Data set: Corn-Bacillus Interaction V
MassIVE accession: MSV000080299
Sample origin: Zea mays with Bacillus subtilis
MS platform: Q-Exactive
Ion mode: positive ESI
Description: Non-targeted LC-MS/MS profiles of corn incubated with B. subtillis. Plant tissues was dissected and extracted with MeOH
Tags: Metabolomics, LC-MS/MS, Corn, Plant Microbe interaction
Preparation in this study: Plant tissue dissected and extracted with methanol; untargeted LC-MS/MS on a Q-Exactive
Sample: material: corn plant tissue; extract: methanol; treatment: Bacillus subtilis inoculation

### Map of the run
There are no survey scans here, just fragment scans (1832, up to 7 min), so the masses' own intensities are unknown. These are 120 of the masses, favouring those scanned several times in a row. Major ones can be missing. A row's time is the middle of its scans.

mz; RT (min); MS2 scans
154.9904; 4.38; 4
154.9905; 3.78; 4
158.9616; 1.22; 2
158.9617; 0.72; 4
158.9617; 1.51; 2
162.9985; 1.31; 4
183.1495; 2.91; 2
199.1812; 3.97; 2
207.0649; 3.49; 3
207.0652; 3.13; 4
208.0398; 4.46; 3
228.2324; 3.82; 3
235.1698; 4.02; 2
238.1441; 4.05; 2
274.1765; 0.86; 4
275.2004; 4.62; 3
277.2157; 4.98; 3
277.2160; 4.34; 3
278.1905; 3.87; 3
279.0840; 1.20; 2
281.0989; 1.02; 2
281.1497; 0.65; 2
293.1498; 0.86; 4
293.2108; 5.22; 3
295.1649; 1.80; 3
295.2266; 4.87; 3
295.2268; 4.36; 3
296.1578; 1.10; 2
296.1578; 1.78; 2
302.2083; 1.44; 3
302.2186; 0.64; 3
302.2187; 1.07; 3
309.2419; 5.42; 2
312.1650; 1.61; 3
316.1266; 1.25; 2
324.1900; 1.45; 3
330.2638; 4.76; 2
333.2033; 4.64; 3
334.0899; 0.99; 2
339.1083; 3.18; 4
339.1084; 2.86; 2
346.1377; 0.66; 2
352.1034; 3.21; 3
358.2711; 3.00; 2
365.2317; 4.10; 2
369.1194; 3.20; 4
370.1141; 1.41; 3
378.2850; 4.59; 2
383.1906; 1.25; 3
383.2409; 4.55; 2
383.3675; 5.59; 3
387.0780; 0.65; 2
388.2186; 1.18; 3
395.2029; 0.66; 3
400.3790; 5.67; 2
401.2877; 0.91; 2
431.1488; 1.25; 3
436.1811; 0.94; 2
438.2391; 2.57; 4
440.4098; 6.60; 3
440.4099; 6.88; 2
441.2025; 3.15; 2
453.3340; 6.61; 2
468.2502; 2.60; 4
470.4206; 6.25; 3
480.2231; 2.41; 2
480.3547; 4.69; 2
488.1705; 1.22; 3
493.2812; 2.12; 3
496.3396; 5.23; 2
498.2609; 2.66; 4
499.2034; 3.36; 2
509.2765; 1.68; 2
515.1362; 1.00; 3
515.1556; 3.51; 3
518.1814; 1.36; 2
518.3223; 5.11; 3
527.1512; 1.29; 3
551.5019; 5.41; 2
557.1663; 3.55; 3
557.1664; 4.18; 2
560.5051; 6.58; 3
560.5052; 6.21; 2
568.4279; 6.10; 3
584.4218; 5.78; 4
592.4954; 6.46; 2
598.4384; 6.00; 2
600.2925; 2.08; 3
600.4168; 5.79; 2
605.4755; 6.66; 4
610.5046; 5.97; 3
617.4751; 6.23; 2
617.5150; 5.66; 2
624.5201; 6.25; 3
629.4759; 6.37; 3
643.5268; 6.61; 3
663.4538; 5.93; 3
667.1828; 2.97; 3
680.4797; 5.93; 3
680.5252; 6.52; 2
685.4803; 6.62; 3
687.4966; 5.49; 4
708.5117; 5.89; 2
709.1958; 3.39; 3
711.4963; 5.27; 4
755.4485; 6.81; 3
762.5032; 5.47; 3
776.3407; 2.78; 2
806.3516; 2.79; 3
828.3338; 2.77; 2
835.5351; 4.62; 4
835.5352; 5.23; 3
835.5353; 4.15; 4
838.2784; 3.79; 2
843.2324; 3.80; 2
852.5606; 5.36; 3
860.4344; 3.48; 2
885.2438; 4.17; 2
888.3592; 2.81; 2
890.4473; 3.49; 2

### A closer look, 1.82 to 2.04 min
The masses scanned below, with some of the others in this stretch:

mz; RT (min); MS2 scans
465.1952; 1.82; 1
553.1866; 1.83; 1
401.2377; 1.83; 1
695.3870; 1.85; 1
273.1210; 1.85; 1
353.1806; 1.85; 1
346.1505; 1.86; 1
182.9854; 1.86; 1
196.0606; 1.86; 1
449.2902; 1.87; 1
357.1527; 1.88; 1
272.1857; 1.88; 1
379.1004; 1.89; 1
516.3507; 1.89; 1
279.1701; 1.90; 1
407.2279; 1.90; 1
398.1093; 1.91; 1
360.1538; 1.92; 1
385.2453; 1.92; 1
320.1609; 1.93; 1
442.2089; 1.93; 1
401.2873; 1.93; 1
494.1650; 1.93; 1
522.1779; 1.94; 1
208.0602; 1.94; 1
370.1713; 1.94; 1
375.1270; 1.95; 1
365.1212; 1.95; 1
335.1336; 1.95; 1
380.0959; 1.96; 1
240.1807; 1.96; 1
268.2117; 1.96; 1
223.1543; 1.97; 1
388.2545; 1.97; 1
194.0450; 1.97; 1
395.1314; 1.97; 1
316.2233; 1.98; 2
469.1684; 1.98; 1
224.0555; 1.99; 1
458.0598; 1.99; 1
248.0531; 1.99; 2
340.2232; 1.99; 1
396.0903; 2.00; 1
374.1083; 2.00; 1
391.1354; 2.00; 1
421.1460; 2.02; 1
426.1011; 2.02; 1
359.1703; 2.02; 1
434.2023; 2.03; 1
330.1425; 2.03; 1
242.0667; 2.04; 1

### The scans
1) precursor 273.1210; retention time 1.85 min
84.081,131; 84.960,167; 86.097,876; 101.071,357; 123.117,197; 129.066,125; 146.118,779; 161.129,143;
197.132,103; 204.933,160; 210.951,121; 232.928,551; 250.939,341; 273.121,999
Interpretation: Fragments with one fitting formula: 123.117 C9H15+, 101.071 C4H9N2O+, 86.097 C5H12N+, 84.081 C5H10N+.

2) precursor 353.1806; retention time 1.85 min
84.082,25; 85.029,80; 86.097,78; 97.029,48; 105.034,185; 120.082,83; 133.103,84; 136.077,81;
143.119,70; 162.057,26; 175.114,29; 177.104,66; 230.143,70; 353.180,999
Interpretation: Fragments with one fitting formula: 120.082 C8H10N+, 97.029 C5H5O2+, 86.097 C5H12N+, 85.029 C4H5O2+, 84.082 C5H10N+.

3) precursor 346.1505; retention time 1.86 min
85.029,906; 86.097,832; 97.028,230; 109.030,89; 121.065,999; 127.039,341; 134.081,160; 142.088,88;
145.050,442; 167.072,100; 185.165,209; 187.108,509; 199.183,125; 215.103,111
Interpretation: Tentative composition C15H24NO8+. A better scan would help confirm this. Confidence 0.88.
Peak assignments:
85.029: C4H5O2+
97.028: C5H5O2+
121.065: C8H9O+
127.039: C6H7O3+
145.050: C6H9O4+
167.072: C12H9N+•

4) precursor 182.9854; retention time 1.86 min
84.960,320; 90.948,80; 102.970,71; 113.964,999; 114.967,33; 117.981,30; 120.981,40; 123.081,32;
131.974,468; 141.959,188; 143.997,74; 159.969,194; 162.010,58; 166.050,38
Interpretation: Reads as inorganic or metal-containing ion. Confidence 0.80.

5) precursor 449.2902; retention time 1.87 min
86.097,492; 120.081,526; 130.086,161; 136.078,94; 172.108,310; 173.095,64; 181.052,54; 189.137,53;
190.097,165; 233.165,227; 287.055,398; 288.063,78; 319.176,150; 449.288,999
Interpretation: C22H37N6O4+; most likely C22H36N6O4 as [M+H]+. No structure assigned. Confidence 0.98. Class: Polypeptides.
Peak assignments:
86.097: C5H12N+
120.081: C8H10N+
130.086: C6H12NO2+
172.108: C7H14N3O2+
173.095: C10H11N3+•
190.097: C10H12N3O+
233.165: C14H21N2O+
319.176: C16H23N4O3+
449.288: C22H37N6O4+ (precursor)

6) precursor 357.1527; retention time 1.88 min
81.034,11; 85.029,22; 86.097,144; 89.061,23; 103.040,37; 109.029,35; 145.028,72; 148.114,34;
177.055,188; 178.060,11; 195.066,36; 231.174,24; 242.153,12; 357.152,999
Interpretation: Fragments with one fitting formula: 109.029 C6H5O2+, 89.061 C4H9O2+, 86.097 C5H12N+, 85.029 C4H5O2+, 81.034 C5H5O+.

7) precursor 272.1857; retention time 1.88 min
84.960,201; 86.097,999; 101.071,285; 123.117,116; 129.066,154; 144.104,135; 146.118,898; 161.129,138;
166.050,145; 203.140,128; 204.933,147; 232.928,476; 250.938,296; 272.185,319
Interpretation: Tentative composition C14H26NO4+.

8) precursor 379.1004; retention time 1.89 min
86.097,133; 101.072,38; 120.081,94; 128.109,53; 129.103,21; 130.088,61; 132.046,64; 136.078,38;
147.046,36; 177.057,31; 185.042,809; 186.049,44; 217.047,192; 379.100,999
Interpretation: Tentative formulas, best first: C18H18F2N2O3P+ 0.10. Neutral losses: C6H10O5 to 217.047. Fragments with one fitting formula: 120.081 C8H10N+, 86.097 C5H12N+.

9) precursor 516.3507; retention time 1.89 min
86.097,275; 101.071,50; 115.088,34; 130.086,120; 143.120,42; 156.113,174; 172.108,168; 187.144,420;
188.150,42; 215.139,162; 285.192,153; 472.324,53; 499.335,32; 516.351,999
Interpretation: C23H46N7O6+; most likely C23H45N7O6 as [M+H]+. No structure assigned. Confidence 0.81.
Peak assignments:
86.097: C5H12N+
101.071: C4H9N2O+
130.086: C6H12NO2+
156.113: C7H14N3O+
172.108: C7H14N3O2+
187.144: C9H19N2O2+
215.139: C10H19N2O3+
285.192: C13H25N4O3+
472.324: C21H42N7O5+ (loss of C2H4O)
516.351: C23H46N7O6+ (precursor)

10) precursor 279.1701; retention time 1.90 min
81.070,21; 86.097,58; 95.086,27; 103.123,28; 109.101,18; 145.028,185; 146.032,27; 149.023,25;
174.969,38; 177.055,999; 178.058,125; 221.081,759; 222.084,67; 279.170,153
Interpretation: [M+H]+ of C15H22N2O3; best candidate, uncertain: Feruloylcadaverine, COc1cc(C=CC(=O)NCCCCCN)ccc1O. Confidence 0.66. Class: Cinnamic acids and derivatives.
Ranked candidates for C15H22N2O3 [M+H]+:
0.66 Feruloylcadaverine, COc1cc(C=CC(=O)NCCCCCN)ccc1O
0.34 something else
Peak assignments:
86.097: C5H12N+
145.028: C9H5O2+
177.055: C10H9O3+
279.170: C15H23N2O3+ (precursor)

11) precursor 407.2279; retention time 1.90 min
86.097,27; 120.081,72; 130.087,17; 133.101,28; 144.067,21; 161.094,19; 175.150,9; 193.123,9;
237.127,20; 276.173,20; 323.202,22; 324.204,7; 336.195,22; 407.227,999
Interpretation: Tentative composition C18H32N4NaO5+. A better scan would help confirm this. Confidence 0.60.
Peak assignments:
86.097: C5H12N+
120.081: C8H10N+
130.087: C6H12NO2+
133.101: C10H13+
161.094: C9H14NaO+
193.123: C12H17O2+
407.227: C18H32N4NaO5+ (precursor)

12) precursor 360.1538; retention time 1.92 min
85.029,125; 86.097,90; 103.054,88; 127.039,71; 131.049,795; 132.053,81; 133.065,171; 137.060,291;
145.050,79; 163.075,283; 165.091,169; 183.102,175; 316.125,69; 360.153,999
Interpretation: Tentative formulas, best first: C18H22N3O5+ 0.10. Fragments with one fitting formula: 103.054 C8H7+, 86.097 C5H12N+, 85.029 C4H5O2+.

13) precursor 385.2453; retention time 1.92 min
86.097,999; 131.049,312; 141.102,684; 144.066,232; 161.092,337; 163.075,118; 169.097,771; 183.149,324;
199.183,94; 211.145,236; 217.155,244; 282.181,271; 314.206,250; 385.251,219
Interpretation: C18H33N4O5+; most likely C18H32N4O5 as [M+H]+. No structure assigned. Confidence 0.87. Class: Polypeptides. A better scan would help confirm this.
Ranked candidates for C18H32N4O5 [M+H]+:
0.12 CC(C)CC(NC(=O)C1CCCN1C(=O)C(N)C(C)C)C(=O)NCC(=O)O (in silico)
0.03 CCC(C)C(NC(=O)C1CCCN1C(=O)C(N)C(C)C)C(=O)NCC(=O)O (in silico)
0.85 something else
Peak assignments:
86.097: C5H12N+
131.049: C9H7O+
141.102: C7H13N2O+
144.066: C6H10NO3+
161.092: C6H13N2O3+
163.075: C10H11O2+
169.097: C8H13N2O2+
183.149: C10H19N2O+
211.145: C11H19N2O2+
217.155: C10H21N2O3+
282.181: C14H24N3O3+
314.206: C15H28N3O4+ (loss of C3H5NO)

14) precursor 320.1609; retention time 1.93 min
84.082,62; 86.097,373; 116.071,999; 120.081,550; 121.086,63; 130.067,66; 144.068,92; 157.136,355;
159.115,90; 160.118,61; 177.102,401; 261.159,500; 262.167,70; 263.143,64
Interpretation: Tentative formulas, best first: C16H22N3O4+ 0.52. If C16H22N3O4+: fragments: 261.159 C15H21N2O2+, 177.102 C10H13N2O+, 120.081 C8H10N+, 116.071 C5H10NO2+, 86.097 C5H12N+, 84.082 C5H10N+.

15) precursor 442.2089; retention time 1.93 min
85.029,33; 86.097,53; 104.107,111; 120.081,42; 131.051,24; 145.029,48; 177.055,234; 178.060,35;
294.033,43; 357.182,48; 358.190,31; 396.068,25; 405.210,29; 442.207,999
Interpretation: Fragments with one fitting formula: 120.081 C8H10N+, 104.107 C5H14NO+, 86.097 C5H12N+, 85.029 C4H5O2+.

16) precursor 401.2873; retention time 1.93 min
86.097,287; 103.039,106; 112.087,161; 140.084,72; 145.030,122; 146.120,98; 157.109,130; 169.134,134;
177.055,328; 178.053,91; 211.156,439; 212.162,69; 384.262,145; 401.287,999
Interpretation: Tentative composition C18H37N6O4+. Confidence 0.53.
Peak assignments:
86.097: C5H12N+
103.039: C4H7O3+
112.087: C5H10N3+
157.109: C6H13N4O+
169.134: C9H17N2O+
177.055: C10H9O3+
211.156: C10H19N4O+
384.262: C18H34N5O4+ (loss of NH3)
401.287: C18H37N6O4+ (precursor)

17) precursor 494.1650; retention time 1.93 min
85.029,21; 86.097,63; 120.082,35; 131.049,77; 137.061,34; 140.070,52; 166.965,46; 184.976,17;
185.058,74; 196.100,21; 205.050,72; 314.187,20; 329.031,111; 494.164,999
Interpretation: Fragments with one fitting formula: 120.082 C8H10N+, 86.097 C5H12N+, 85.029 C4H5O2+.

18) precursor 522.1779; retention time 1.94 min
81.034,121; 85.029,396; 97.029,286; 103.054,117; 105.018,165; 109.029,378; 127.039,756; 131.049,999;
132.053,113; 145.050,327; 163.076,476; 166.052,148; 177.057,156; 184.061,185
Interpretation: C21H32NO14+; most likely C21H28O14 as [M+NH4]+. No structure assigned. A better scan would help confirm this. Confidence 0.84.
Peak assignments:
81.034: C5H5O+
85.029: C4H5O2+
97.029: C5H5O2+
103.054: C8H7+
105.018: C3H5O4+
109.029: C6H5O2+
127.039: C6H7O3+
131.049: C9H7O+
145.050: C6H9O4+
163.076: C10H11O2+
177.057: C13H7N+•
184.061: C8H10NO4+

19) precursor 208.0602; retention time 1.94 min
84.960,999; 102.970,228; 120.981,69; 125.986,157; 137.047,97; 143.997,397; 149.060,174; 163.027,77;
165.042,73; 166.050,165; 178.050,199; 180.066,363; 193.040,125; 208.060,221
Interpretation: Probably not a sample metabolite as such: calcium adduct ion, CaC4H14N3O4+. Confidence 0.82.

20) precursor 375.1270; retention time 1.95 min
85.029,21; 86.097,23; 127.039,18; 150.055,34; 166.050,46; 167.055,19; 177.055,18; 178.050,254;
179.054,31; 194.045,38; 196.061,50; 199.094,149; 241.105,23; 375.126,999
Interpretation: Ion formula C14H24NaO10+; adduct and structure open. This ion alone may not settle the call.

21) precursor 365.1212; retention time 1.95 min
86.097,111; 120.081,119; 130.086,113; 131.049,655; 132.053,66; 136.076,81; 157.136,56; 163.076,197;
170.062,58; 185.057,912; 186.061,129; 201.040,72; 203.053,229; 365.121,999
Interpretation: Neutral losses: C6H12O6 to 185.057. Fragments with one fitting formula: 120.081 C8H10N+, 86.097 C5H12N+.

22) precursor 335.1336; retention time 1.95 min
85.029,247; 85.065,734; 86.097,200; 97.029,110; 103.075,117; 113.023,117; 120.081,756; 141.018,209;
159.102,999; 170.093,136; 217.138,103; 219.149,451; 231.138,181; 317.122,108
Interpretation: Tentative formulas, best first: C15H19N4O5+ 0.12. Neutral losses: H2O to 317.122, C6H8O6 to 159.102. Fragments with one fitting formula: 120.081 C8H10N+, 113.023 C5H5O3+, 86.097 C5H12N+, 85.029 C4H5O2+.

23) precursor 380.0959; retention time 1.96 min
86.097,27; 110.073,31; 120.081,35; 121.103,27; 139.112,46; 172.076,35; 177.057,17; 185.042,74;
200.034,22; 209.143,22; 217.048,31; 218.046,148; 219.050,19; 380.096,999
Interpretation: C15H19NNaO9+; most likely C15H19NO9 as [M+Na]+. No structure assigned. A better scan would help confirm this. Confidence 0.82.
Ranked candidates for C15H19NO9 [M+Na]+:
0.32 cyclo-dopa 5-O-glucoside, O=C(O)C1Cc2cc(OC3OC(CO)C(O)C(O)C3O)c(O)cc2N1
0.08 COc1ccc(C=C[N+](=O)[O-])cc1OC1OC(CO)C(O)C(O)C1O
0.04 COc1cc(C=C[N+](=O)[O-])ccc1OC1OC(CO)C(O)C(O)C1O
0.56 something else
Peak assignments:
86.097: C5H12N+
120.081: C8H10N+
139.112: C9H15O+
172.076: C11H10NO+
177.057: C13H7N+•
185.042: C6H10NaO5+
200.034: C11H6NO3+
217.048: C10H10NaO4+
218.046: C11H8NO4+
380.096: C15H19NNaO9+ (precursor)

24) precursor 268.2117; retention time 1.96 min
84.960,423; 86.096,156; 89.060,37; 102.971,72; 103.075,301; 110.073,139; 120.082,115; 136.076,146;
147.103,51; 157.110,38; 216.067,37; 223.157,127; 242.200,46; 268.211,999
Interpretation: Tentative composition C12H30NO5+. A better scan would help confirm this.

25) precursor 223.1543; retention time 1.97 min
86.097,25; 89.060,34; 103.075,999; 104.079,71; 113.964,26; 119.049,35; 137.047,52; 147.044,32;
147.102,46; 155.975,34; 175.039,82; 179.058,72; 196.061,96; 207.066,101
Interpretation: Likely Tetraglyme, COCCOCCOCCOCCOC (C10H22O5, [M+H]+). Confidence 0.71. Class: Organooxygen compounds.
Ranked candidates for C10H22O5 [M+H]+:
0.71 Tetraglyme, COCCOCCOCCOCCOC
0.29 something else
Peak assignments:
103.075: C5H11O2+
147.102: C7H15O3+ (loss of C3H8O2)

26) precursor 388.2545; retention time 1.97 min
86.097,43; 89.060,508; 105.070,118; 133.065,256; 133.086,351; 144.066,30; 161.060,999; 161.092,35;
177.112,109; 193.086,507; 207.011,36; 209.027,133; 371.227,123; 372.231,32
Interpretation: Likely Octaethylene glycol, OCCOCCOCCOCCOCCOCCOCCOCCO (C16H34O9, [M+NH4]+). Confidence 0.83. Class: Organooxygen compounds. A better scan would help confirm this.
Ranked candidates for C16H34O9 [M+NH4]+:
0.83 Octaethylene glycol, OCCOCCOCCOCCOCCOCCOCCOCCO
0.17 something else
Peak assignments:
89.060: C4H9O2+
105.070: C8H9+
133.065: C9H9O+
133.086: C6H13O3+
161.060: C10H9O2+
177.112: C8H17O4+
193.086: C11H13O3+
371.227: C16H35O9+ (loss of NH3)

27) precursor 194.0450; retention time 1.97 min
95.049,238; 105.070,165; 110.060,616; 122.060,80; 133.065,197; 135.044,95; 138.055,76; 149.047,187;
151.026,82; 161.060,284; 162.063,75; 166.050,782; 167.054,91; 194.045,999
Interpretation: Ion formula C9H8NO4+; adduct and structure open. Confidence 1.00.
Peak assignments:
95.049: C6H7O+ (loss of C3HNO3)
110.060: C6H8NO+ (loss of C3O3)
122.060: C7H8NO+ (loss of C2O3)
135.044: C8H7O2+ (loss of CHNO2)
138.055: C7H8NO2+ (loss of C2O2)
149.047: C8H7NO2+•
151.026: C7H5NO3+•
166.050: C8H8NO3+ (loss of CO)
194.045: C9H8NO4+ (precursor)

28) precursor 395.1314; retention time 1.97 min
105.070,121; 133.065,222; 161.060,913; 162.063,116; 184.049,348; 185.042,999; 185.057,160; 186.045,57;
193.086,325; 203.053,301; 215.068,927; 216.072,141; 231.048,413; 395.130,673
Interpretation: C17H24NaO9+; most likely C17H24O9 as [M+Na]+. No structure assigned. Confidence 1.00.
Ranked candidates for C17H24O9 [M+Na]+:
0.44 Isosyringin, COc1cc(C=CCOC2OC(CO)C(O)C(O)C2O)cc(OC)c1O
0.05 Syringin, COc1cc(C=CCO)cc(OC)c1OC1OC(CO)C(O)C(O)C1O
0.51 something else
Peak assignments:
105.070: C8H9+
133.065: C9H9O+
161.060: C10H9O2+
184.049: C10H9NaO2+•
185.042: C6H10NaO5+
185.057: C10H10NaO2+
193.086: C11H13O3+
203.053: C6H12NaO6+
215.068: C11H12NaO3+
231.048: C7H12NaO7+
395.130: C17H24NaO9+ (precursor)

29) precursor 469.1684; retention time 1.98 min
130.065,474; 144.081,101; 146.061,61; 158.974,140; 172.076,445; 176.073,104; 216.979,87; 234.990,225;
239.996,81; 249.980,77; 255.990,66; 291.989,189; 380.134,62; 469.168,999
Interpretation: Ion formula C20H30NaO11+; adduct and structure open. This ion alone may not settle the call. Some main peaks are unassigned, so the spectrum may be mixed.

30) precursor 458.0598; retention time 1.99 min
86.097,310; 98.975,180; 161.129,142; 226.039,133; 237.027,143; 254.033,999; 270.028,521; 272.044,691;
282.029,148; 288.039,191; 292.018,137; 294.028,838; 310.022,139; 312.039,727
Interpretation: Neutral losses: C6H8O6 to 282.029. Fragments with one fitting formula: 86.097 C5H12N+.

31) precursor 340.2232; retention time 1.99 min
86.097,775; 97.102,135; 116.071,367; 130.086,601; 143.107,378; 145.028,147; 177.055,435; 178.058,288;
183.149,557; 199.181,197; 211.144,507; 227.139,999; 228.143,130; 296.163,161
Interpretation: C17H30N3O4+; most likely C17H29N3O4 as [M+H]+. No structure assigned. Confidence 0.95.
Ranked candidates for C17H29N3O4 [M+H]+:
0.11 COC(=O)C1CCCN1C(=O)C1CCCN1C(=O)C(N)CC(C)C (in silico)
0.89 something else
Peak assignments:
86.097: C5H12N+
97.102: C7H13+
116.071: C5H10NO2+
130.086: C6H12NO2+
143.107: C8H15O2+
145.028: C9H5O2+
177.055: C10H9O3+
183.149: C10H19N2O+
199.181: C11H23N2O+
211.144: C11H19N2O2+
227.139: C11H19N2O3+
296.163: C14H22N3O4+ (loss of C3H8)

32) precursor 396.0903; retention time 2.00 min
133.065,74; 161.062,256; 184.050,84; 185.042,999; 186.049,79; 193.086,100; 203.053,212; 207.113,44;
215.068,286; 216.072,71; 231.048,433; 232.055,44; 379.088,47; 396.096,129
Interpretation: Tentatively DIMBOA + O-Hex, COc1ccc2c(c1)OC(OC1OC(CO)C(O)C(O)C1O)C(=O)N2O or a related isomer (C15H19NO10, [M+Na]+). A better scan would help confirm this. Confidence 0.61.
Peak assignments:
133.065: C9H9O+
185.042: C6H10NaO5+
193.086: C11H13O3+
203.053: C6H12NaO6+
215.068: C11H12NaO3+
231.048: C7H12NaO7+

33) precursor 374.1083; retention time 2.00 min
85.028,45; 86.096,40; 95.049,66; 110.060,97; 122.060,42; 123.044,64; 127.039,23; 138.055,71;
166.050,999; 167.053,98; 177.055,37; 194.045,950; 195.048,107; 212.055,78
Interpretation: Elutes with scan 32, and together they fit one molecule, C15H19NO10, as [M+Na]+ there and [M+H]+ here. Tentative: DIMBOA + O-Hex (C15H19NO10, [M+H]+), COc1ccc2c(c1)OC(OC1OC(CO)C(O)C(O)C1O)C(=O)N2O, or a close isomer. Class: Organic oxygen compounds > Organooxygen compounds.
Peak assignments:
85.028: C4H5O2+
95.049: C6H7O+
110.060: C6H8NO+
122.060: C7H8NO+
138.055: C7H8NO2+
166.050: C8H8NO3+
194.045: C9H8NO4+
212.055: C9H10NO5+

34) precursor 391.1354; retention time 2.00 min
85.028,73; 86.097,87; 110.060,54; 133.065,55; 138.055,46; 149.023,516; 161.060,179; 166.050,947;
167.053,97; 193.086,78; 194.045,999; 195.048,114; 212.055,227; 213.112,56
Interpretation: Appears at about the same time as scan 32, and together they fit one molecule, C15H19NO10, as [M+Na]+ there and [M+NH4]+ here. Likely DIMBOA + O-Hex, COc1ccc2c(c1)OC(OC1OC(CO)C(O)C(O)C1O)C(=O)N2O or a close isomer (C15H19NO10, [M+NH4]+). Confidence 0.88. Class: Organooxygen compounds.
Peak assignments:
85.028: C4H5O2+
86.097: C5H12N+
110.060: C6H8NO+
133.065: C9H9O+
138.055: C7H8NO2+
149.023: C8H5O3+
161.060: C10H9O2+
166.050: C8H8NO3+
193.086: C11H13O3+
194.045: C9H8NO4+
212.055: C9H10NO5+
213.112: C11H17O4+

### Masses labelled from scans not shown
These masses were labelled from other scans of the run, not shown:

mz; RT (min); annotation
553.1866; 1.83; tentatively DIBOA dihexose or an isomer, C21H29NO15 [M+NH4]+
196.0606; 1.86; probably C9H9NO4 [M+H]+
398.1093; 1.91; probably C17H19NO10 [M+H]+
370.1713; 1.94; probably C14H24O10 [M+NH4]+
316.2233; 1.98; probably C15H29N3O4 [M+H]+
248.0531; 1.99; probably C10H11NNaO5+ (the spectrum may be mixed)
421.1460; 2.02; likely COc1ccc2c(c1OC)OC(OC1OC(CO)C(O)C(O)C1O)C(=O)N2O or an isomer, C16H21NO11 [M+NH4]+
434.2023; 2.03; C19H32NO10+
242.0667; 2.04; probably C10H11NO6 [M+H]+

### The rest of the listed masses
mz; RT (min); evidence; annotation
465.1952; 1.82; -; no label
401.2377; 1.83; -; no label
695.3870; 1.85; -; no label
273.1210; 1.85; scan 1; no label
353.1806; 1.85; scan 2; no label
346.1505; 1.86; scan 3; tentatively C15H24NO8+
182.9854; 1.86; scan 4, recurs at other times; probably an inorganic or metal-containing ion (perhaps background, or a peak's tail)
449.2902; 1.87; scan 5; probably C22H36N6O4 [M+H]+
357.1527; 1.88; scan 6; no label
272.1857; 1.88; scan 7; tentatively C14H26NO4+
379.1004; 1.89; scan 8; no label
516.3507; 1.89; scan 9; probably C23H45N7O6 [M+H]+
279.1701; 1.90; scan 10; tentatively Feruloylcadaverine, C15H22N2O3 [M+H]+
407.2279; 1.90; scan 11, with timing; probably [M+Na]+ of the molecule that gives 385.2453 (C18H32N4O5)
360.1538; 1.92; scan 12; no label
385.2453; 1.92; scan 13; probably C18H32N4O5 [M+H]+
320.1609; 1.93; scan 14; no label
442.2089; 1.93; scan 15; no label
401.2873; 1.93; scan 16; tentatively C18H37N6O4+
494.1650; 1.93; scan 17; no label
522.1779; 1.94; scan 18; probably C21H28O14 [M+NH4]+
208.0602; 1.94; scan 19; probably a calcium adduct ion
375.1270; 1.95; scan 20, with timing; probably [M+Na]+ of the molecule that gives 370.1713 (C14H24O10)
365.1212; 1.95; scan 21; no label
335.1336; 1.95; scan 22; no label
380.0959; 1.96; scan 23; probably C15H19NO9 [M+Na]+
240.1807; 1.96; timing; probably [M+NH4]+ of the molecule that gives 223.1543 (likely Tetraglyme), usually a lab contaminant
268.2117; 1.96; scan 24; tentatively C12H30NO5+
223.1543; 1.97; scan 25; likely Tetraglyme, C10H22O5 [M+H]+, usually a lab contaminant
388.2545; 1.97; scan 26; likely Octaethylene glycol, C16H34O9 [M+NH4]+, usually a lab contaminant
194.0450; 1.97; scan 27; C9H8NO4+
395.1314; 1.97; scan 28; probably C17H24O9 [M+Na]+
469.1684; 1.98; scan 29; probably C20H30NaO11+ (the spectrum may be mixed)
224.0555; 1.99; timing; probably [M+H-H2O]+ of the molecule that gives 242.0667 (C10H11NO6)
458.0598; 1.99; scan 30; no label
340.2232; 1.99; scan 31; probably C17H29N3O4 [M+H]+
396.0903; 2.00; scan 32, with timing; probably [M+Na]+ of the molecule that gives 391.1354 (likely DIMBOA + O-Hex or an isomer)
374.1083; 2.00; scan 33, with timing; probably [M+H]+ of the molecule that gives 391.1354 (likely DIMBOA + O-Hex or an isomer)
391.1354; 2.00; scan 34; likely DIMBOA + O-Hex or an isomer, C15H19NO10 [M+NH4]+
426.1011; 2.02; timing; probably [M+Na]+ of the molecule that gives 421.1460 (C16H21NO11)
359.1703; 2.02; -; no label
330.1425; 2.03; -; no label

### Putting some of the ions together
- At 1.92 min, 2 masses probably come from one molecule, C18H32N4O5: 385.2453 [M+H]+ and 407.2279 [M+Na]+.
- At 1.94 min, 2 masses probably come from one molecule, C14H24O10: 370.1713 [M+NH4]+ and 375.1270 [M+Na]+.
- At 1.97 min, 2 masses probably come from one molecule, likely Tetraglyme (C10H22O5), usually a lab contaminant: 223.1543 [M+H]+ and 240.1807 [M+NH4]+.
- At 2.00 min, 3 masses probably come from one molecule, likely DIMBOA + O-Hex or an isomer (C15H19NO10): 391.1354 [M+NH4]+, 374.1083 [M+H]+ and 396.0903 [M+Na]+.
- At 2.02 min, 2 masses probably come from one molecule, likely COc1ccc2c(c1OC)OC(OC1OC(CO)C(O)C(O)C1O)C(=O)N2O or an isomer (C16H21NO11): 421.1460 [M+NH4]+ and 426.1011 [M+Na]+.
- At 2.04 min, 2 masses probably come from one molecule, C10H11NO6: 242.0667 [M+H]+ and 224.0555 [M+H-H2O]+.